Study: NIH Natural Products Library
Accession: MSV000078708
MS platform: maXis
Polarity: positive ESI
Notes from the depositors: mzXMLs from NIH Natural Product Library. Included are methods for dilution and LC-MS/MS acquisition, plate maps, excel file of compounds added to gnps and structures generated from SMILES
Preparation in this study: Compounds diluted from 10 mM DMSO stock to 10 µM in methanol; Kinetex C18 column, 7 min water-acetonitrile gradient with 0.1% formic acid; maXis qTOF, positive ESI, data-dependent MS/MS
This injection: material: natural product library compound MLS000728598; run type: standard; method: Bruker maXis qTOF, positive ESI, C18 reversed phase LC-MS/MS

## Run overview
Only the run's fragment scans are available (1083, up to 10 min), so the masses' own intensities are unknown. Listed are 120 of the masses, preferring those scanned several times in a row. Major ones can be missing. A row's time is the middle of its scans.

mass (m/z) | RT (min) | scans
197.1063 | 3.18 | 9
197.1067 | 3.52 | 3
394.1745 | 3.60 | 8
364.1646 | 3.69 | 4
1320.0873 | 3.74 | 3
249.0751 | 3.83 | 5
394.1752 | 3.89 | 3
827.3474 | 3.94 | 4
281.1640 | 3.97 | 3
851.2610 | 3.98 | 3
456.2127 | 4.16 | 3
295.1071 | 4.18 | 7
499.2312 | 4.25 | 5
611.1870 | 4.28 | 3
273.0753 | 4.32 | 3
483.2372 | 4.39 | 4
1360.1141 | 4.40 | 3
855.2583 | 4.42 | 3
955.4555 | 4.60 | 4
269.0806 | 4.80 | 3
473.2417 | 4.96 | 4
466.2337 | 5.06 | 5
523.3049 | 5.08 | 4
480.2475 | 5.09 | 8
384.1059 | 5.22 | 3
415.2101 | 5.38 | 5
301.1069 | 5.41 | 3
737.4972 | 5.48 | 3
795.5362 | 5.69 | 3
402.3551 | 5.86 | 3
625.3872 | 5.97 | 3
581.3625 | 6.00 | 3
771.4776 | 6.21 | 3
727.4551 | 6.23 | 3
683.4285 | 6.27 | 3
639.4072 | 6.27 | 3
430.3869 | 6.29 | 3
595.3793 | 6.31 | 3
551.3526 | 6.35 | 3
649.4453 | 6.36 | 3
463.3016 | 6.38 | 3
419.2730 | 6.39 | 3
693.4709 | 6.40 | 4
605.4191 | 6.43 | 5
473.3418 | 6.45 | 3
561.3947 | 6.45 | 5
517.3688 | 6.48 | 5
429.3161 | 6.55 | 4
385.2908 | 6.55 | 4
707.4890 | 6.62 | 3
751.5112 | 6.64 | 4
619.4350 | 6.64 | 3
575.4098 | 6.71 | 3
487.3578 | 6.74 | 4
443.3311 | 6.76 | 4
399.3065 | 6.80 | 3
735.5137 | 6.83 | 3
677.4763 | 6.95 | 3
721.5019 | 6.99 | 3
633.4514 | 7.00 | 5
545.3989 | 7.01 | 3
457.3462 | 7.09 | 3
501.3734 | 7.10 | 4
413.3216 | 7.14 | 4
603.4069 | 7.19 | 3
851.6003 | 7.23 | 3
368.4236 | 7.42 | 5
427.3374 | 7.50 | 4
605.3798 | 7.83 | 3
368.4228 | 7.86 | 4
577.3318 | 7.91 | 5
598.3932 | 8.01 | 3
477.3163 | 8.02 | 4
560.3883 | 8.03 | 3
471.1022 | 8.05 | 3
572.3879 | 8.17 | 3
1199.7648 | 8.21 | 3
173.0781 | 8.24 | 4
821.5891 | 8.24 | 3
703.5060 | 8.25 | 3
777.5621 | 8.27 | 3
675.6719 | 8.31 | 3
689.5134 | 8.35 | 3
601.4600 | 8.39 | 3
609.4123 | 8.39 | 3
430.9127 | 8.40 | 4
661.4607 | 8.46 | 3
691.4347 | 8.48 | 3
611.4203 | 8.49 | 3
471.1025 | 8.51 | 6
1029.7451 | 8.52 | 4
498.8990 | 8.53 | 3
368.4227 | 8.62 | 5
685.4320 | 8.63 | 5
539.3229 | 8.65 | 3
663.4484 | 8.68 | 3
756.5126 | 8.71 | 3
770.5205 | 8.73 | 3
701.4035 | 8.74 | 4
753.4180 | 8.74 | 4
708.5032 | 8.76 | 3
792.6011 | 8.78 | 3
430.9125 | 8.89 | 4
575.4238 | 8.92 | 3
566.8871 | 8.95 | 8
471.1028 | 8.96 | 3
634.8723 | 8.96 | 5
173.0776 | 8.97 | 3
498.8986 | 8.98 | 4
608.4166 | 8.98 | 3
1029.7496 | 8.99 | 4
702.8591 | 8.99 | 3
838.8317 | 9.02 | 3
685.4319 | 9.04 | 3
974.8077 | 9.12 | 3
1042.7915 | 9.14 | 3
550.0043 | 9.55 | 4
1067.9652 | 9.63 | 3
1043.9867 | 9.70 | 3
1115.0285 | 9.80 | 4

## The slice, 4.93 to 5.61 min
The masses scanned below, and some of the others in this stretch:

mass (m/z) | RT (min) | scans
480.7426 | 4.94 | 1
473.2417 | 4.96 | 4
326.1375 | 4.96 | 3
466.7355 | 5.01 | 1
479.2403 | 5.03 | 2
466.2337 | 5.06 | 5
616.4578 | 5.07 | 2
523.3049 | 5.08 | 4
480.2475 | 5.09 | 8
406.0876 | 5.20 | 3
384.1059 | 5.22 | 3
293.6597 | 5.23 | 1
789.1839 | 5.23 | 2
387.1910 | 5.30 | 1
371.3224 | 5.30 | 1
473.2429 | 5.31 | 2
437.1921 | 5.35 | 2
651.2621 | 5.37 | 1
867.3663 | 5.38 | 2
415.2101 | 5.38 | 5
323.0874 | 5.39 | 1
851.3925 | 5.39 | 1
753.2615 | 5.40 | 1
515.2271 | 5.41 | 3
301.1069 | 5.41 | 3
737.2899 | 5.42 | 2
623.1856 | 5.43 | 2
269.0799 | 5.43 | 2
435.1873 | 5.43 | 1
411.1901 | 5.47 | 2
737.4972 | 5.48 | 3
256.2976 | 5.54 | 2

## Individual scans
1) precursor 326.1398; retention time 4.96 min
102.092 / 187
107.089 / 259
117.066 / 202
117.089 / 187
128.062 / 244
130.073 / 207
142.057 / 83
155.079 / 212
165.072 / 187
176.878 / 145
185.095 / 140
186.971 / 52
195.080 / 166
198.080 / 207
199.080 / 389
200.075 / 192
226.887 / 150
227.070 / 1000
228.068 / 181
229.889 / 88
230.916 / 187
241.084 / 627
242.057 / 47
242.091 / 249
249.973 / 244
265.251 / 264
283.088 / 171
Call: Likely Cc1coc2cc3oc(=O)c(CCC(=O)NC4CC4)c(C)c3cc12 or a close isomer (C19H19NO4, [M+H]+). Much of the strong signal is not assigned to this ion.

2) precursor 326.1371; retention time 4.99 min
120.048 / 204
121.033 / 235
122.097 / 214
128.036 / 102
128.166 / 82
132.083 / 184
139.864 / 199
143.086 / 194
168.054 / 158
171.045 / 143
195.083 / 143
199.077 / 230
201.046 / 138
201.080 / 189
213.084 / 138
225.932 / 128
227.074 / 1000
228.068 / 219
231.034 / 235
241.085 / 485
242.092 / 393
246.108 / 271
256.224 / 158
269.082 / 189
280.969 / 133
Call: Tentatively Cc1coc2cc3oc(=O)c(CCC(=O)NC4CC4)c(C)c3cc12 or a related isomer (C19H19NO4, [M+H]+). (p = 0.59). Likely class: Coumarins and derivatives.
Ranked candidates for C19H19NO4 [M+H]+: Cc1coc2cc3oc(=O)c(CCC(=O)NC4CC4)c(C)c3cc12 0.18; Cc1oc2cc3oc(=O)c(CC(=O)NC4CC4)c(C)c3cc2c1C 0.05; C=CCNC(=O)CCc1c(C)c2cc3c(C)coc3cc2oc1=O 0.03; something else 0.74
Peak formulas, by exact mass: 122.097 C8H12N+; 128.036 C5H6NO3+ (loss of C14H14O); 132.083 C9H10N+ (loss of C10H10O4); 143.086 C11H11+ (loss of C8H9NO4); 171.045 C11H7O2+ (loss of C8H13NO2); 195.083 C14H11O+ (loss of C5H9NO3); 199.077 C13H11O2+ (loss of C6H9NO2); 228.068 C13H10NO3+ (loss of C6H10O); 241.085 C15H13O3+ (loss of C4H7NO); 269.082 C16H13O4+ (loss of C3H7N)

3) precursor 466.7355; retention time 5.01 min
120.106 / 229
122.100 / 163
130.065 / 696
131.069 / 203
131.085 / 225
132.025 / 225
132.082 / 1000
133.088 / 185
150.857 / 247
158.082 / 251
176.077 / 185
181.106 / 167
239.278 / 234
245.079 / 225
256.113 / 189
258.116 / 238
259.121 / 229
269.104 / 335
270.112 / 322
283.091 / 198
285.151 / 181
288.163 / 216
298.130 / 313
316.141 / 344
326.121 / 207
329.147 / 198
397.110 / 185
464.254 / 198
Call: Tentative composition C12H2BrCl6O2+. Much of the strong signal is not assigned to this ion.

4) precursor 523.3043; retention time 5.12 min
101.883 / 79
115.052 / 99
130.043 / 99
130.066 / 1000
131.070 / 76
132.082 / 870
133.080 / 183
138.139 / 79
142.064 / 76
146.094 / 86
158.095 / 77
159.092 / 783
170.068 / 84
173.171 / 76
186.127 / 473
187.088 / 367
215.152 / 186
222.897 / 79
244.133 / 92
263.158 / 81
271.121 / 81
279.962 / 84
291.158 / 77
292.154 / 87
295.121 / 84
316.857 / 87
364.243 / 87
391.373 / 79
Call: Tentative composition C33H39N4O2+. (p = 0.59).
Peak formulas, by exact mass: 115.052 C4H7N2O2+; 130.066 C9H8N+; 132.082 C9H10N+; 142.064 C10H8N+; 146.094 C5H12N3O2+; 159.092 C10H11N2+; 186.127 C13H16N+; 187.088 C11H11N2O+; 215.152 C9H19N4O2+; 244.133 C15H18NO2+; 364.243 C23H30N3O+ (loss of C10H9NO)

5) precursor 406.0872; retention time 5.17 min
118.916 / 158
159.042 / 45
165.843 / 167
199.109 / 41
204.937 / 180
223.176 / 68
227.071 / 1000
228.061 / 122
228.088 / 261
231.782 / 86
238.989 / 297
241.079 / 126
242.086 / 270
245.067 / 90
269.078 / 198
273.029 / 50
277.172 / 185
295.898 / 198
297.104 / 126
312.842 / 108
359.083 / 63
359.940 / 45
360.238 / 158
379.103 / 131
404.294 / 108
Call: Tentative formulas, best first: C18H20N3O4S2+ 0.21.

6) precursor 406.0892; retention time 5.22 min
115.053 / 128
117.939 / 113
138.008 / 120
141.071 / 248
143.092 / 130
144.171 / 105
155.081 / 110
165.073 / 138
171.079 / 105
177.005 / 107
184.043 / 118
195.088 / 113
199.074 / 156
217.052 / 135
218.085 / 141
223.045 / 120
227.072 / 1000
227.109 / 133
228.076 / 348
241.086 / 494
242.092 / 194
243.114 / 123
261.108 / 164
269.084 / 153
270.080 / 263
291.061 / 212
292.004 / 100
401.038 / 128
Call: Tentative formulas, best first: C18H20N3O4S2+ 0.23; C17H16N3O9+ 0.10; C14H20N3O9S+ 0.09.

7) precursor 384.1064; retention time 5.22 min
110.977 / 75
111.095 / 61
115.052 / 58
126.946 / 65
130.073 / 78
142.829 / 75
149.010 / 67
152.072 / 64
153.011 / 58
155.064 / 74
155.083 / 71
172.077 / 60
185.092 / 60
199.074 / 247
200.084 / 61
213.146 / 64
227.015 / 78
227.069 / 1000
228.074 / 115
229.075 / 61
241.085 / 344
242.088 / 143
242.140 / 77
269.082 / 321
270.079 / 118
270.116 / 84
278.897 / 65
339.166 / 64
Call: Tentative composition C20H18NO7+. (p = 0.61).
Ranked candidates for C20H19NO8 [M+H-H2O]+: Cc1coc2cc3oc(=O)c(CCC(=O)N(CC(=O)O)CC(=O)O)c(C)c3cc12 0.18; something else 0.82
Peak formulas, by exact mass: 149.010 C4H5O6+; 152.072 C8H10NO2+; 172.077 C11H10NO+; 199.074 C13H11O2+ (loss of C7H7NO5); 227.069 C14H11O3+ (loss of C6H7NO4); 241.085 C15H13O3+ (loss of C5H5NO4); 269.082 C16H13O4+ (loss of C4H5NO3); 270.079 C15H12NO4+ (loss of C5H6O3); 270.116 C16H16NO3+ (loss of C4H2O4)

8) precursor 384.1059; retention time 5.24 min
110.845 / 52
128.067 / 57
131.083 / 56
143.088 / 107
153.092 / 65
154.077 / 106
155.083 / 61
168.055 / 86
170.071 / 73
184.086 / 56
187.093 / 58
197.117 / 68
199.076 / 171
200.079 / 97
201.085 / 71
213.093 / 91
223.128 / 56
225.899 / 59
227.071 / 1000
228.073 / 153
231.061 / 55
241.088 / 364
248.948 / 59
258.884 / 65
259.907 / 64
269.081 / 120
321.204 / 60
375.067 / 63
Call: Tentative composition C20H18NO7+. (p = 0.53).
Peak formulas, by exact mass: 199.076 C13H11O2+ (loss of C7H7NO5); 213.093 C14H13O2+ (loss of C6H5NO5); 227.071 C14H11O3+ (loss of C6H7NO4); 241.088 C15H13O3+ (loss of C5H5NO4); 269.081 C16H13O4+ (loss of C4H5NO3)

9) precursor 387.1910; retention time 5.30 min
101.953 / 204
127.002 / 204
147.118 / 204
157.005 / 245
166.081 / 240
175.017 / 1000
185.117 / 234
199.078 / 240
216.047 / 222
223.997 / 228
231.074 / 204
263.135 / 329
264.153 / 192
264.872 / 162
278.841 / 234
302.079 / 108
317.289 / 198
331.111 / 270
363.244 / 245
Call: Tentative composition C21H27N2O5+. This scan alone may not settle the call. Much of the strong signal is not assigned to this ion.

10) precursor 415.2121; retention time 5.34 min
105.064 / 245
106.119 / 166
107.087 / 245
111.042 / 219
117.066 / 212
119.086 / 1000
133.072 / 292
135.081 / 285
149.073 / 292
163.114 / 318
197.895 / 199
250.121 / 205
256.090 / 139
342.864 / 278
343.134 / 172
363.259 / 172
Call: Tentative composition C24H31O6+.

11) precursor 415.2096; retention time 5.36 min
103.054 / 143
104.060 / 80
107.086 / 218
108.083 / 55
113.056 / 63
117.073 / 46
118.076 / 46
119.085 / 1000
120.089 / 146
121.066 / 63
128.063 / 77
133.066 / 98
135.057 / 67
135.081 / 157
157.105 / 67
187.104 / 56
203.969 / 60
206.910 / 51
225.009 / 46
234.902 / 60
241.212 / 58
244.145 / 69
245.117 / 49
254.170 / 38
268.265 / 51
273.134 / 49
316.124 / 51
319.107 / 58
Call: Tentatively CC(=O)OCC(=CC(=O)O)CCC1C(C=O)=CC(O)C2C(C)(C)CCCC12C or a related isomer (C22H32O6, [M+Na]+). This scan alone may not settle the call. (p = 0.54).
Ranked candidates for C22H32O6 [M+Na]+: CC(=O)OCC(=CC(=O)O)CCC1C(C=O)=CC(O)C2C(C)(C)CCCC12C 0.36; something else 0.64
Peak formulas, by exact mass: 107.086 C8H11+; 113.056 C4H10NaO2+; 121.066 C8H9O+; 133.066 C9H9O+; 135.081 C9H11O+

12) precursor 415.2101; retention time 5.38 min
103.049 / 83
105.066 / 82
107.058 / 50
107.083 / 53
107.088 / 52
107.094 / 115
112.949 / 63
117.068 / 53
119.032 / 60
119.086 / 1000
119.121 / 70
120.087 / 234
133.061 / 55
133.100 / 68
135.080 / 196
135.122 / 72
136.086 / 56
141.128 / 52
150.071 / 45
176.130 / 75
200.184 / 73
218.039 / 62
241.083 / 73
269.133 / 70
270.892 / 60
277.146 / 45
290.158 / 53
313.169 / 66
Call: C24H31O6+; most likely C24H30O6 as [M+H]+. No structure assigned. (p = 0.81).
Ranked candidates for C24H30O6 [M+H]+: Dimethyldibenzylidene sorbitol, Cc1ccc(C2OC3COC(c4ccc(C)c(C)c4)OC3C(C(O)CO)O2)cc1C 0.13; Austinoneol, C=C1C2(C)CC3=C(C)C4(C=CC(=O)OC4(C)C)CCC3(C)C1(C(=O)OC)C(=O)C2O 0.04; something else 0.83
Peak formulas, by exact mass: 119.086 C9H11+; 133.100 C10H13+; 135.080 C9H11O+; 141.128 C9H17O+; 269.133 C21H17+; 277.146 C16H21O4+ (loss of C8H10O2)

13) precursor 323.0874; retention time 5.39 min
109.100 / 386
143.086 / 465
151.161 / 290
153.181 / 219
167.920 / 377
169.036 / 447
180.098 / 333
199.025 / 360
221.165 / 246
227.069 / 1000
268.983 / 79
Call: Tentative composition C17H16NaO5+. Another ion of the same compound would help confirm this. Much of the strong signal is not assigned to this ion.

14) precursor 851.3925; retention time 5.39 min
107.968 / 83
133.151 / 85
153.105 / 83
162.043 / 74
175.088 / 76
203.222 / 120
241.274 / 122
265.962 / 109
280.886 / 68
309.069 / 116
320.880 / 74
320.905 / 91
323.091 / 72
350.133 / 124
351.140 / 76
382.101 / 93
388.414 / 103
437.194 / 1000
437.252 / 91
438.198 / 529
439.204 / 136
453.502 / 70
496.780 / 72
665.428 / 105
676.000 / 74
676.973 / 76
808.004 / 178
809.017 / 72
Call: Comes out with scan 12, and the two masses fit one molecule, C24H30O6, as [M+H]+ there and [2M+Na]+ here. The ion is then C48H60NaO12+.

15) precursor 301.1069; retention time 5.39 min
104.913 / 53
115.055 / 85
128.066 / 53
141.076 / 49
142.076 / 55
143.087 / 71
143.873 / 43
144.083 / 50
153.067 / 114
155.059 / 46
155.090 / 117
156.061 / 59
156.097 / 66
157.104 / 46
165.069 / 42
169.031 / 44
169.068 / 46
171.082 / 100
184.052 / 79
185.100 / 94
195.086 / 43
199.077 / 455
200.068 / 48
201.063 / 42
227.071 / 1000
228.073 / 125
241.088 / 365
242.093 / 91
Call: C17H17O5+; most likely C17H16O5 as [M+H]+. No structure assigned. (p = 0.95).
Peak formulas, by exact mass: 115.055 C9H7+ (loss of C8H10O5); 143.087 C11H11+ (loss of C6H6O5); 165.069 C13H9+ (loss of C4H8O5); 171.082 C12H11O+ (loss of C5H6O4); 199.077 C13H11O2+ (loss of C4H6O3); 227.071 C14H11O3+ (loss of C3H6O2); 241.088 C15H13O3+ (loss of C2H4O2)

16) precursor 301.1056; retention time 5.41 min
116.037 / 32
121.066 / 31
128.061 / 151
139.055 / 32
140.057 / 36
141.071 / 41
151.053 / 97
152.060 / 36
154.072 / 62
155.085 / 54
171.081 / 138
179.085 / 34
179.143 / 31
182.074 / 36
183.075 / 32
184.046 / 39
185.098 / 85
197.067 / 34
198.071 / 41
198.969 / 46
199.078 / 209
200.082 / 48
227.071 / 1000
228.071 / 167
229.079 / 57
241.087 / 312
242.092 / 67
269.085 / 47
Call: C17H17O5+; most likely C17H16O5 as [M+H]+. No structure assigned. (p = 0.85). Likely class: Coumarins and derivatives.
Ranked candidates for C17H16O5 [M+H]+: COC(=O)CCc1c(C)c2cc3c(C)coc3cc2oc1=O (in silico) 0.11; something else 0.89
Peak formulas, by exact mass: 141.071 C11H9+ (loss of C6H8O5); 151.053 C12H7+ (loss of C5H10O5); 155.085 C12H11+ (loss of C5H6O5); 171.081 C12H11O+ (loss of C5H6O4); 185.098 C13H13O+ (loss of C4H4O4); 227.071 C14H11O3+ (loss of C3H6O2); 241.087 C15H13O3+ (loss of C2H4O2); 269.085 C16H13O4+ (loss of CH4O)

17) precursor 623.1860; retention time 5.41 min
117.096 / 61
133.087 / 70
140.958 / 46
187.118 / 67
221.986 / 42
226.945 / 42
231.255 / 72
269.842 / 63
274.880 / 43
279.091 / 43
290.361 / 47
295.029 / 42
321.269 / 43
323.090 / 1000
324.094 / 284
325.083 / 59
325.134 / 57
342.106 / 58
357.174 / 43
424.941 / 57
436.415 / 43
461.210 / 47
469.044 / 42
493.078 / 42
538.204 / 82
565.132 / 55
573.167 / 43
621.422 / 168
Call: Comes out with scan 15, and together they fit one molecule, C17H16O5, as [M+H]+ there and [2M+Na]+ here. That would make the ion C34H32NaO10+.

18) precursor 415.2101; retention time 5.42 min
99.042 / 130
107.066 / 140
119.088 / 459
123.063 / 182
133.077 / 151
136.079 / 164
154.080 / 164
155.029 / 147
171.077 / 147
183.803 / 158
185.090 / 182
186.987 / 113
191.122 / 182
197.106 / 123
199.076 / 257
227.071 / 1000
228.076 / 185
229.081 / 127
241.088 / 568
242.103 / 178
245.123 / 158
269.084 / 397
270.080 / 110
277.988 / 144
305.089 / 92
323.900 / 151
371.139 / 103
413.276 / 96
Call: Tentative composition C22H32NaO6+. This scan alone may not settle the call. Much of the strong signal is not assigned to this ion.

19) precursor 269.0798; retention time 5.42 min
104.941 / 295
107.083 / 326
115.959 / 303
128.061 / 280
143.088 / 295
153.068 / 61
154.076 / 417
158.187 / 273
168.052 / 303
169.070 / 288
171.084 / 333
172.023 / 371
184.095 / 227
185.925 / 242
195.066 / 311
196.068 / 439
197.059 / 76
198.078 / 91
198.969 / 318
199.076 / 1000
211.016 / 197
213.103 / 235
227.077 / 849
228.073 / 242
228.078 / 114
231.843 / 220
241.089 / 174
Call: Tentative composition C16H13O4+. Much of the strong signal is not assigned to this ion.

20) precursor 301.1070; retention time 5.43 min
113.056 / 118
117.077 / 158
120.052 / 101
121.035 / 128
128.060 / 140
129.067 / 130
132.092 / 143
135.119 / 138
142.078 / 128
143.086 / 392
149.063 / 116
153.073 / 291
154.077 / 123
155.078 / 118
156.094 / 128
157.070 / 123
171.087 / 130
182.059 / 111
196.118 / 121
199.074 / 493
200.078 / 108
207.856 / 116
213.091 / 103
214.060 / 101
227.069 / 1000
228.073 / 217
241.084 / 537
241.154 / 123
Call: C17H17O5+; most likely C17H16O5 as [M+H]+. No structure assigned. (p = 0.82).
Peak formulas, by exact mass: 143.086 C11H11+ (loss of C6H6O5); 199.074 C13H11O2+ (loss of C4H6O3); 213.091 C14H13O2+ (loss of C3H4O3); 227.069 C14H11O3+ (loss of C3H6O2); 241.084 C15H13O3+ (loss of C2H4O2)

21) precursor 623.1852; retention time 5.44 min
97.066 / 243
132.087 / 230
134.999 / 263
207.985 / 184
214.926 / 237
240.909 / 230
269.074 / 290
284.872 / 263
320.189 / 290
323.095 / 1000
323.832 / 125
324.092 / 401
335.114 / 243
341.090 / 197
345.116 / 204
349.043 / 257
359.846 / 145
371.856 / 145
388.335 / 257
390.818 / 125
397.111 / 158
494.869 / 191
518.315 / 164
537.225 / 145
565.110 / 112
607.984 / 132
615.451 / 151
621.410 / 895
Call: Appears at about the same time as scan 15, and together they fit one molecule, C17H16O5, as [M+H]+ there and [2M+Na]+ here. The ion is then C34H32NaO10+.

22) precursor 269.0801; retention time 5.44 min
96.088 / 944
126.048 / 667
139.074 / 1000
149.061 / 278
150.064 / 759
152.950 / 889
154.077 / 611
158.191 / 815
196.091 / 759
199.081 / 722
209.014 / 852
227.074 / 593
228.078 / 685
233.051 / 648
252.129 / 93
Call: Tentative composition C16H13O4+. This scan alone may not settle the call. Much of the strong signal is not assigned to this ion.

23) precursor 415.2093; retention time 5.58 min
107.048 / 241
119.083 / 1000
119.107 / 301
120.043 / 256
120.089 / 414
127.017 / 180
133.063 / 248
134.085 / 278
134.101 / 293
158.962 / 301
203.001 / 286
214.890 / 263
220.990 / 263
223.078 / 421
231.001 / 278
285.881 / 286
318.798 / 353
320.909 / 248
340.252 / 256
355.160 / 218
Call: Tentative composition C22H32NaO6+. This scan alone may not settle the call. Much of the strong signal is not assigned to this ion.

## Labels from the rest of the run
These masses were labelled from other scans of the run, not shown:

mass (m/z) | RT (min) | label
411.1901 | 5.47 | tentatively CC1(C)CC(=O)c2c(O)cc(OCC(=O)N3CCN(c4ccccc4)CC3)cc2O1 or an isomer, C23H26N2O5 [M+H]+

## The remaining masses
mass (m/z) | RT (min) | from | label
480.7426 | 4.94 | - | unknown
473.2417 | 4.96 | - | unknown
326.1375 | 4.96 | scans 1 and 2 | likely Cc1coc2cc3oc(=O)c(CCC(=O)NC4CC4)c(C)c3cc12 or an isomer, C19H19NO4 [M+H]+ (the spectrum may be mixed)
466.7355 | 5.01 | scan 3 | tentatively C12H2BrCl6O2+ (the spectrum may be mixed)
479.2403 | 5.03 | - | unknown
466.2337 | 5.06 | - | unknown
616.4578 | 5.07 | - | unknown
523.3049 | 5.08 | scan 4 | tentatively C33H39N4O2+
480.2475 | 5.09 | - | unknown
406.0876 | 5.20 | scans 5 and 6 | unknown
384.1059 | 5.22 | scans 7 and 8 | tentatively C20H18NO7+
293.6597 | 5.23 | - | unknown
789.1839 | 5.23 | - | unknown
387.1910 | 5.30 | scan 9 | tentatively C21H27N2O5+ (the spectrum may be mixed)
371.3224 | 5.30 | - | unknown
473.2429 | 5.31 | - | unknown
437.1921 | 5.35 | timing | probably [M+2Na-H]+ of the molecule that gives 415.2101 (C22H32O6)
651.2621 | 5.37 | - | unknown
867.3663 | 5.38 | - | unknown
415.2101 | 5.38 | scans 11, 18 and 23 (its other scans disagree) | tentatively CC(=O)OCC(=CC(=O)O)CCC1C(C=O)=CC(O)C2C(C)(C)CCCC12C or an isomer, C22H32O6 [M+Na]+
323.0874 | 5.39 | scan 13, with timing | probably [M+Na]+ of the molecule that gives 301.1069 (C17H16O5)
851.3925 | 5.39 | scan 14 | tentatively C48H60NaO12+
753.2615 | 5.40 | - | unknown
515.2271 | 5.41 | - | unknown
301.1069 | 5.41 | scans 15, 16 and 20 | probably C17H16O5 [M+H]+
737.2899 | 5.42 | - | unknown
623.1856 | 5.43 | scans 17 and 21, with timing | probably [2M+Na]+ of the molecule that gives 301.1069 (C17H16O5)
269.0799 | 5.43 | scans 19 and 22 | tentatively C16H13O4+ (the spectrum may be mixed)
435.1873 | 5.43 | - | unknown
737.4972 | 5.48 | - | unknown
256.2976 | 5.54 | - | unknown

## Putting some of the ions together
- At 5.38 min, 2 masses probably come from one molecule, tentatively CC(=O)OCC(=CC(=O)O)CCC1C(C=O)=CC(O)C2C(C)(C)CCCC12C or an isomer (C22H32O6): 415.2101 [M+Na]+ and 437.1921 [M+2Na-H]+.
- At 5.41 min, 3 masses probably come from one molecule, C17H16O5: 301.1069 [M+H]+, 323.0874 [M+Na]+ and 623.1856 [2M+Na]+.